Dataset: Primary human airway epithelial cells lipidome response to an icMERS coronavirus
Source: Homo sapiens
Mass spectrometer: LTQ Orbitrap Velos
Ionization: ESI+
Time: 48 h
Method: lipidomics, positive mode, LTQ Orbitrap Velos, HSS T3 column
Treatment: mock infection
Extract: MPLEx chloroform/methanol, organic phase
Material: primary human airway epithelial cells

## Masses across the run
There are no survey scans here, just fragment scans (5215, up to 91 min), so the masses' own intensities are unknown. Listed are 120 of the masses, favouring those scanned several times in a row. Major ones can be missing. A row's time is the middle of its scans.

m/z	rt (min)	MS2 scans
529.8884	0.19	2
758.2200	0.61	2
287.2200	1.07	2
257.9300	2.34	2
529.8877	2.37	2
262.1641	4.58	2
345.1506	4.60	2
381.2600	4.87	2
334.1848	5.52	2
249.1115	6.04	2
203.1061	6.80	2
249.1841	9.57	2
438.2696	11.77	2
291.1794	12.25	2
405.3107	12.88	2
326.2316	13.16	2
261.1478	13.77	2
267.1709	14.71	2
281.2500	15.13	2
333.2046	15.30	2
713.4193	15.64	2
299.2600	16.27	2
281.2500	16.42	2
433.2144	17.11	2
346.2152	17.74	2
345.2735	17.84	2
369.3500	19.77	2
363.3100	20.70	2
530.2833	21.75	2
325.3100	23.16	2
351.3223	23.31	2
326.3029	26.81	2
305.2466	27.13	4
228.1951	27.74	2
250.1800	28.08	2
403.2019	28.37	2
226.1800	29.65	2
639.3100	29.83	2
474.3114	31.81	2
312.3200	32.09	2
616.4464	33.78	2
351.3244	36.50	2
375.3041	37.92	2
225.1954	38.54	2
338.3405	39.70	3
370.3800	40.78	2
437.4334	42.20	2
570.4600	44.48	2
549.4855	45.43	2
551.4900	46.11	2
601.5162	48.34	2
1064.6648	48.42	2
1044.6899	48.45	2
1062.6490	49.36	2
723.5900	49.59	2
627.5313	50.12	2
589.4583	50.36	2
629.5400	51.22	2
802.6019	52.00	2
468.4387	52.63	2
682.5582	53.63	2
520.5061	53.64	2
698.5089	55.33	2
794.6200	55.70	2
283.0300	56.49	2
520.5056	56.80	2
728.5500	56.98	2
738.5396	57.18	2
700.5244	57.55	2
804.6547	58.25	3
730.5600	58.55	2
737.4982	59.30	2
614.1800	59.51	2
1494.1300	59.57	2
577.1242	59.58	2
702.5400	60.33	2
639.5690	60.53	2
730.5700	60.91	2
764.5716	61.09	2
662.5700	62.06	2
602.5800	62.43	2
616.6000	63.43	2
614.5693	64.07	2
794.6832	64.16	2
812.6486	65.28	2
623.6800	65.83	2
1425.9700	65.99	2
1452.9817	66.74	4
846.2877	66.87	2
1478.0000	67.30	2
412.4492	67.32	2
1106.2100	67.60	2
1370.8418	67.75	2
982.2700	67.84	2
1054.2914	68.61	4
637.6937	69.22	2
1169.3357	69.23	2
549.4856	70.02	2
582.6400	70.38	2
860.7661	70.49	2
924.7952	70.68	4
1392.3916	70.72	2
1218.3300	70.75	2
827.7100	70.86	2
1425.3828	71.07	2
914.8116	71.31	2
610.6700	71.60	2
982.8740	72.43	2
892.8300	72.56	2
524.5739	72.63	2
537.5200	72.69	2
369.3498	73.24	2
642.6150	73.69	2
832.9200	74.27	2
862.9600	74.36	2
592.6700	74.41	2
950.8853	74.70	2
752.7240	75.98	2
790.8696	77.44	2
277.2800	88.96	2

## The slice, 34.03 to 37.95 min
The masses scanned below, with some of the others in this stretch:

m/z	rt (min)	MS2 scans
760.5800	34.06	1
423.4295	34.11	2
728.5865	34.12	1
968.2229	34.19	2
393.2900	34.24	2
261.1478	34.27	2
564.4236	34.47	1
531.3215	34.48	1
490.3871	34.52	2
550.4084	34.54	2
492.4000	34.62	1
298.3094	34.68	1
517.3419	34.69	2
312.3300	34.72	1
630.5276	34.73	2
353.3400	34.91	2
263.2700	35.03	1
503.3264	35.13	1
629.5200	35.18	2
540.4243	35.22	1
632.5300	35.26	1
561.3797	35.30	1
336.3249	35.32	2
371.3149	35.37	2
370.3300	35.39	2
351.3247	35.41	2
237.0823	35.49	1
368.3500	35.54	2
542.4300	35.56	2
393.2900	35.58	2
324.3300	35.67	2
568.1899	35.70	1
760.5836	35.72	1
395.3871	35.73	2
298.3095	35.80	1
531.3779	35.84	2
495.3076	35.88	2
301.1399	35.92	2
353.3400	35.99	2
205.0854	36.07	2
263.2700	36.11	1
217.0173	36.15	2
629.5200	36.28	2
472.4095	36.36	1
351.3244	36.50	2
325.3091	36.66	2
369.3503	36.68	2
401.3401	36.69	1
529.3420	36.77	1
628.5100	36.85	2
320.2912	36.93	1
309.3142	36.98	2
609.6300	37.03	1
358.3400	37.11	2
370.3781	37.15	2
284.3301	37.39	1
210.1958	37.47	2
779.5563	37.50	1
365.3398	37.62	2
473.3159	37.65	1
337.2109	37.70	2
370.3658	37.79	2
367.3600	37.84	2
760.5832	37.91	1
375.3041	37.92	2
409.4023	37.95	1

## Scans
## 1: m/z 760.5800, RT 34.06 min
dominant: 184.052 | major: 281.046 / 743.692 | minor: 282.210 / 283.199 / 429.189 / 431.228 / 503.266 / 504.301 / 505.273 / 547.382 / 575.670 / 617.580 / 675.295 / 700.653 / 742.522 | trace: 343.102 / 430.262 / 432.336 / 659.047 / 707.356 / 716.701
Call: Best ion formula, uncertain: C42H83NO8P+. A better scan would help confirm this.

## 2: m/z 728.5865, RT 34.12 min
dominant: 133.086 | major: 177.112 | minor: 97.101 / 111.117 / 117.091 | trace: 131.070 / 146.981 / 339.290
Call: [M+NH4]+ of C38H78O11; a weak lead is CCCCCCCCCCCCCCCCCCOCCOCCOCCOCCOCCOCCOCCOCCOCCOCCO or something close to it. (p = 0.51). Likely class: Organooxygen compounds.
Peak assignments: 97.101: C7H13+; 111.117: C8H15+; 117.091: C6H13O2+

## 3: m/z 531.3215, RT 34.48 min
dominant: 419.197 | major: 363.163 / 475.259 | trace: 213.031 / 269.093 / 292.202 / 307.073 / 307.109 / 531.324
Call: Best ion formula, uncertain: C31H48O5P+. (p = 0.62).
Peak assignments: 213.031: C9H10O4P+; 307.109: C16H20O4P+; 419.197: C23H32O5P+; 475.259: C27H40O5P+ (C4H8 lost); 531.324: C31H48O5P+ (precursor)

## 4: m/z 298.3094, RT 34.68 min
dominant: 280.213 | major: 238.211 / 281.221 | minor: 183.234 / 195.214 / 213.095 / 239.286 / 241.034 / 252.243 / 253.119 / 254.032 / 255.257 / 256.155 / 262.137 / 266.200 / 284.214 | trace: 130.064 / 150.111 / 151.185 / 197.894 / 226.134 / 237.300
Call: Best ion formula, uncertain: C19H40NO+.

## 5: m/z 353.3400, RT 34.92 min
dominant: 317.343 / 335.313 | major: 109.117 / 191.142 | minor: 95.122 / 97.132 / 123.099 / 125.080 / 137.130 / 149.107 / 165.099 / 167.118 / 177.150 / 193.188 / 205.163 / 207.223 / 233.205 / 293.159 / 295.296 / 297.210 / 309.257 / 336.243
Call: Composition C23H45O2+; not identified further. A better scan would help confirm this. Some main peaks are unassigned, so the spectrum may be mixed.

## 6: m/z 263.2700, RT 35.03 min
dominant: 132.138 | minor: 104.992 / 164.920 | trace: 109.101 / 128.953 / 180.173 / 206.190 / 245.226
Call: Best ion formula, uncertain: C14H35N2O2+. (p = 0.74).
Peak assignments: 132.138: C7H18NO+

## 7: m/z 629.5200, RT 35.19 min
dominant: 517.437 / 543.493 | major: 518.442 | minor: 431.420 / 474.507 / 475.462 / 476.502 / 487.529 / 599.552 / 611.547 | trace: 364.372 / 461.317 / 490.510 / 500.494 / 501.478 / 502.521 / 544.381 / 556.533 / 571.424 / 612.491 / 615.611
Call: Tentative formulas, best first: C34H69N4O6+, score 0.12.

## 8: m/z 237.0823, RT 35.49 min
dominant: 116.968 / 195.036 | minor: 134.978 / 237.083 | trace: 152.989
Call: Likely inorganic or metal-containing ion. (p = 0.93)

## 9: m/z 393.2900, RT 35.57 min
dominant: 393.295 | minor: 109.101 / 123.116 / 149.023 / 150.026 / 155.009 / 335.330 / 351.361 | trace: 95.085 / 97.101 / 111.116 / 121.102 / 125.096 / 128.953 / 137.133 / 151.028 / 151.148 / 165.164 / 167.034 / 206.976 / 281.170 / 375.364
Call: By mass alone: 165.164 C12H21+, 151.148 C11H19+, 137.133 C10H17+, 125.096 C8H13O+, 123.116 C9H15+, 121.102 C9H13+, 111.116 C8H15+, 109.101 C8H13+, 97.101 C7H13+, 95.085 C7H11+.

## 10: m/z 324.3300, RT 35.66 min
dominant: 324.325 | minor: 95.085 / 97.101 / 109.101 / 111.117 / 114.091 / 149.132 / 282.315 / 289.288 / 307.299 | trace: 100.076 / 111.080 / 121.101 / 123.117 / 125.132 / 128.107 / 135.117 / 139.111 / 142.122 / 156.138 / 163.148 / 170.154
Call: By mass alone: 123.117 C9H15+, 121.101 C9H13+, 114.091 C6H12NO+, 111.117 C8H15+, 111.080 C7H11O+, 109.101 C8H13+, 100.076 C5H10NO+, 97.101 C7H13+, 95.085 C7H11+.

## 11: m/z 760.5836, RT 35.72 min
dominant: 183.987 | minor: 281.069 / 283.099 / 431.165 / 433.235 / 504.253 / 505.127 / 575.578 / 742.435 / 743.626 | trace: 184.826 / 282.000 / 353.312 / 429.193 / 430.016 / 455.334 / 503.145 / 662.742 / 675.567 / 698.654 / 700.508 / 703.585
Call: Best ion formula, uncertain: C42H83NO8P+.

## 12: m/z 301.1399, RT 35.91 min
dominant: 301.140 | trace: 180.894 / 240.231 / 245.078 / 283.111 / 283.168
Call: Best ion formula, uncertain: C16H22NaO4+.

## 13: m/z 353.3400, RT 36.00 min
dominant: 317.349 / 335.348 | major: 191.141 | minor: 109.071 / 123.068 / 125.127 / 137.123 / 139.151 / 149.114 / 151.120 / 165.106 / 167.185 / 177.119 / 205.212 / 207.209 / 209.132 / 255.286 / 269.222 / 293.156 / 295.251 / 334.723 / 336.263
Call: Composition C23H45O2+; not identified further. A better scan would help confirm this. Some main peaks are unassigned, so the spectrum may be mixed.

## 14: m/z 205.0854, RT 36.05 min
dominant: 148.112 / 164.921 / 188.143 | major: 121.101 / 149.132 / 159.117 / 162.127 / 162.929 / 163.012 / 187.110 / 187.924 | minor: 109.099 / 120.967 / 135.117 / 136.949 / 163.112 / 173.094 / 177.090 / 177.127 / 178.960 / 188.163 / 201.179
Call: Best ion formula, uncertain: C12H13O3+. The call may need more than this one scan.

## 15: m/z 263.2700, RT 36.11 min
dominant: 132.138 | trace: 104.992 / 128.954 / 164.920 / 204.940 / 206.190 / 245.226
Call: Best ion formula, uncertain: C14H35N2O2+. (p = 0.74).
Peak assignments: 132.138: C7H18NO+

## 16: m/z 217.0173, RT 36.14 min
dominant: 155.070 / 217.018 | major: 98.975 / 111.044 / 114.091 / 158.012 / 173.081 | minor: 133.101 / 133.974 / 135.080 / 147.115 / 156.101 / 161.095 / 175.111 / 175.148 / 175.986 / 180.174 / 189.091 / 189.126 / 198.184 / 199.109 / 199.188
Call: By mass alone: 111.044 C6H7O2+.

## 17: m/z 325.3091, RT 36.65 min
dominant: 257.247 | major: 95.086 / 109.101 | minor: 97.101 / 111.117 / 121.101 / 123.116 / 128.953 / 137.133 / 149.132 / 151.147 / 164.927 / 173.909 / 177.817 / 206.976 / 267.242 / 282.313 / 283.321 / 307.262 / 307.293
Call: Best ion formula, uncertain: C21H41O2+. (p = 0.67).
Peak assignments: 95.086: C7H11+; 97.101: C7H13+; 109.101: C8H13+; 111.117: C8H15+; 121.101: C9H13+; 123.116: C9H15+; 137.133: C10H17+; 149.132: C11H17+; 257.247: C16H33O2+ (C5H8 lost)

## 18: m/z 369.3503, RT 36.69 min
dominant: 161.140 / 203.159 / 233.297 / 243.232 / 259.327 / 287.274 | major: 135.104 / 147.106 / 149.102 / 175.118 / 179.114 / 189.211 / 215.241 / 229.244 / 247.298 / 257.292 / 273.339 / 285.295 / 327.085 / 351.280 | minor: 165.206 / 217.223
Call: Composition C27H45+; not identified further. A better scan would help confirm this. Some main peaks are unassigned, so the spectrum may be mixed.

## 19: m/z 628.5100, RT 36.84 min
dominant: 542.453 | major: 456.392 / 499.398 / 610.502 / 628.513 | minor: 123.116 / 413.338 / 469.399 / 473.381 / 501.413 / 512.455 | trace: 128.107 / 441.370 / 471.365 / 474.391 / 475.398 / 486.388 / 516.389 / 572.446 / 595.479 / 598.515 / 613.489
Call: Precursor loses H2O to 610.502. By mass alone: 123.116 C9H15+.

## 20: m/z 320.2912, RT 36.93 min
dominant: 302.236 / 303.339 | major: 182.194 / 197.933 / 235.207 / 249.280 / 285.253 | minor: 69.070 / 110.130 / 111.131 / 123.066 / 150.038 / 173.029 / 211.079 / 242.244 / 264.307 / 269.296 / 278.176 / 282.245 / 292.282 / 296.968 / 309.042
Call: Precursor loses C6H6 to 242.244. By mass alone: 69.070 C5H9+.

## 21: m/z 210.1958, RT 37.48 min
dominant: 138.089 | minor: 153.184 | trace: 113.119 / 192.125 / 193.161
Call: Composition C12H24N3+; not identified further. A better scan would help confirm this. Some main peaks are unassigned, so the spectrum may be mixed.

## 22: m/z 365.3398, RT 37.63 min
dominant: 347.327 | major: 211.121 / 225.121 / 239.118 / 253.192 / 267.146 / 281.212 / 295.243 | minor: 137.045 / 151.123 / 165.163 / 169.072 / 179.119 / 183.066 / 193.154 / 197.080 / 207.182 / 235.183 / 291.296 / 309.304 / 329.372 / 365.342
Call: Composition C24H45O2+; not identified further. A better scan would help confirm this. Some main peaks are unassigned, so the spectrum may be mixed.

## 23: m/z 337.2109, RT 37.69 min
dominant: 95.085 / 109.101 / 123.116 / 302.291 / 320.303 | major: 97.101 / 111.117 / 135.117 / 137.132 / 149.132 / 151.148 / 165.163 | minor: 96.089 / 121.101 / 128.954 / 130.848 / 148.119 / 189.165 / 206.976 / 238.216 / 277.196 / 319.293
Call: By mass alone: 151.148 C11H19+, 149.132 C11H17+, 137.132 C10H17+, 135.117 C10H15+, 123.116 C9H15+, 121.101 C9H13+, 111.117 C8H15+, 109.101 C8H13+, 97.101 C7H13+, 95.085 C7H11+.

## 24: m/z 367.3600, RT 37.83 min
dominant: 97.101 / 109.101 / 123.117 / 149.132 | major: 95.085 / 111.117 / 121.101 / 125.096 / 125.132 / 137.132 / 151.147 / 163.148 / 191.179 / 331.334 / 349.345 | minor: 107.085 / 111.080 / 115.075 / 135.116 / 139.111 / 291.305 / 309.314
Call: By mass alone: 163.148 C12H19+, 151.147 C11H19+, 149.132 C11H17+, 139.111 C9H15O+, 137.132 C10H17+, 135.116 C10H15+, 125.132 C9H17+, 125.096 C8H13O+, 123.117 C9H15+, 121.101 C9H13+, 115.075 C6H11O2+, 111.117 C8H15+, 111.080 C7H11O+, 109.101 C8H13+, 107.085 C8H11+, 97.101 C7H13+, 95.085 C7H11+.

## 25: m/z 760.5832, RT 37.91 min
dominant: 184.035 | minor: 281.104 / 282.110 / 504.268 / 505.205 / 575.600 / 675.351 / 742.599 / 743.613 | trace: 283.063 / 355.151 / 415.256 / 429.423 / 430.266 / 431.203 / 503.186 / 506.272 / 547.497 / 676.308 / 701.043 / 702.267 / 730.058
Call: Best ion formula, uncertain: C42H83NO8P+. (p = 0.84). Likely class: Glycerophospholipids.
Peak assignments: 184.035: C8H8O5+•

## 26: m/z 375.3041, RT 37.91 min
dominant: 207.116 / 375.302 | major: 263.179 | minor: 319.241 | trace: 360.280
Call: Best ion formula, uncertain: C28H39+. (p = 0.75).
Peak assignments: 207.116: C16H15+; 263.179: C20H23+; 319.241: C24H31+ (C4H8 lost); 375.302: C28H39+ (precursor)

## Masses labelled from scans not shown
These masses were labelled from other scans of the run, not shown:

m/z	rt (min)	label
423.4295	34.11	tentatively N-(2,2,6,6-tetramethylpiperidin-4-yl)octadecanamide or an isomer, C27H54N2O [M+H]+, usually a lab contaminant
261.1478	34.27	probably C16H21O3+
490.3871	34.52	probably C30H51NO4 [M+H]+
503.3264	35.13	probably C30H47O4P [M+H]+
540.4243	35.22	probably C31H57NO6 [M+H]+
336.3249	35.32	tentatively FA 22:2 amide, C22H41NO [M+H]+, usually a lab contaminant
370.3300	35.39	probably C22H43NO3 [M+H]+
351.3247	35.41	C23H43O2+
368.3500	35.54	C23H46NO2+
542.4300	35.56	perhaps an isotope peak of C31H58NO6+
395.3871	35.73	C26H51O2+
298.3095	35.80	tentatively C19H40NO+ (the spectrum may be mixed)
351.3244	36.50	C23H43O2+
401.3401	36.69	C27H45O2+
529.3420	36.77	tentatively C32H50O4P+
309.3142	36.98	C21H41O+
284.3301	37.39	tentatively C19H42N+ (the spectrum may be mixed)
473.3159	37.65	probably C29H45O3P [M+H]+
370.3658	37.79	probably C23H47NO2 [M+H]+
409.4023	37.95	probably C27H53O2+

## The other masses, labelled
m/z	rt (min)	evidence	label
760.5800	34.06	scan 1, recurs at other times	tentatively C42H83NO8P+ (perhaps background, or a peak's tail)
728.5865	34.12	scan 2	tentatively CCCCCCCCCCCCCCCCCCOCCOCCOCCOCCOCCOCCOCCOCCOCCOCCO or an isomer, C38H78O11 [M+NH4]+, usually a lab contaminant
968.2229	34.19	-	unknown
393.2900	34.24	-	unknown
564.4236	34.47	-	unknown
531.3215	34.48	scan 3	tentatively C31H48O5P+
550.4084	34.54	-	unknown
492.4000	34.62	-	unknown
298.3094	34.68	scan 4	tentatively C19H40NO+
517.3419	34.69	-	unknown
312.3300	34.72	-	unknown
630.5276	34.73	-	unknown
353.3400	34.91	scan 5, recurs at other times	probably C23H45O2+ (the spectrum may be mixed) (perhaps background, or a peak's tail)
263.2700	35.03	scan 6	tentatively C14H35N2O2+
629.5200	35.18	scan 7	unknown
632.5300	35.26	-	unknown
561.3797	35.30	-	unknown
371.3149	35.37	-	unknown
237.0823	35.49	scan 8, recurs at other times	probably an inorganic or metal-containing ion (perhaps background, or a peak's tail)
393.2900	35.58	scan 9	unknown
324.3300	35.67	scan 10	unknown
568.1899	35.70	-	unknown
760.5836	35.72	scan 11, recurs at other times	tentatively C42H83NO8P+ (perhaps background, or a peak's tail)
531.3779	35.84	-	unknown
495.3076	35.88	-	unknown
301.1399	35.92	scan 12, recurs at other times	tentatively C16H22NaO4+ (perhaps background, or a peak's tail)
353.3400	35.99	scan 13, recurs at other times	probably C23H45O2+ (the spectrum may be mixed) (perhaps background, or a peak's tail)
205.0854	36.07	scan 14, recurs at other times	tentatively C12H13O3+ (perhaps background, or a peak's tail)
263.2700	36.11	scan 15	tentatively C14H35N2O2+
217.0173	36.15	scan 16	unknown
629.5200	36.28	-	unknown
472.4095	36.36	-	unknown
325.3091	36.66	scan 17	tentatively C21H41O2+
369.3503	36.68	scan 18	probably C27H45+ (the spectrum may be mixed)
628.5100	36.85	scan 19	unknown
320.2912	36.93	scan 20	unknown
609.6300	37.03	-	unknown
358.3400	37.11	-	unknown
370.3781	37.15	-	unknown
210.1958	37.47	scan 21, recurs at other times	probably C12H24N3+ (the spectrum may be mixed) (perhaps background, or a peak's tail)
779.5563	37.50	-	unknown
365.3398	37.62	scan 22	probably C24H45O2+ (the spectrum may be mixed)
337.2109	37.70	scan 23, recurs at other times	unknown (perhaps background, or a peak's tail)
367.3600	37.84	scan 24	unknown
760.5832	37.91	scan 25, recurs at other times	tentatively C42H83NO8P+ (perhaps background, or a peak's tail)
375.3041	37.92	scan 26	tentatively C28H39+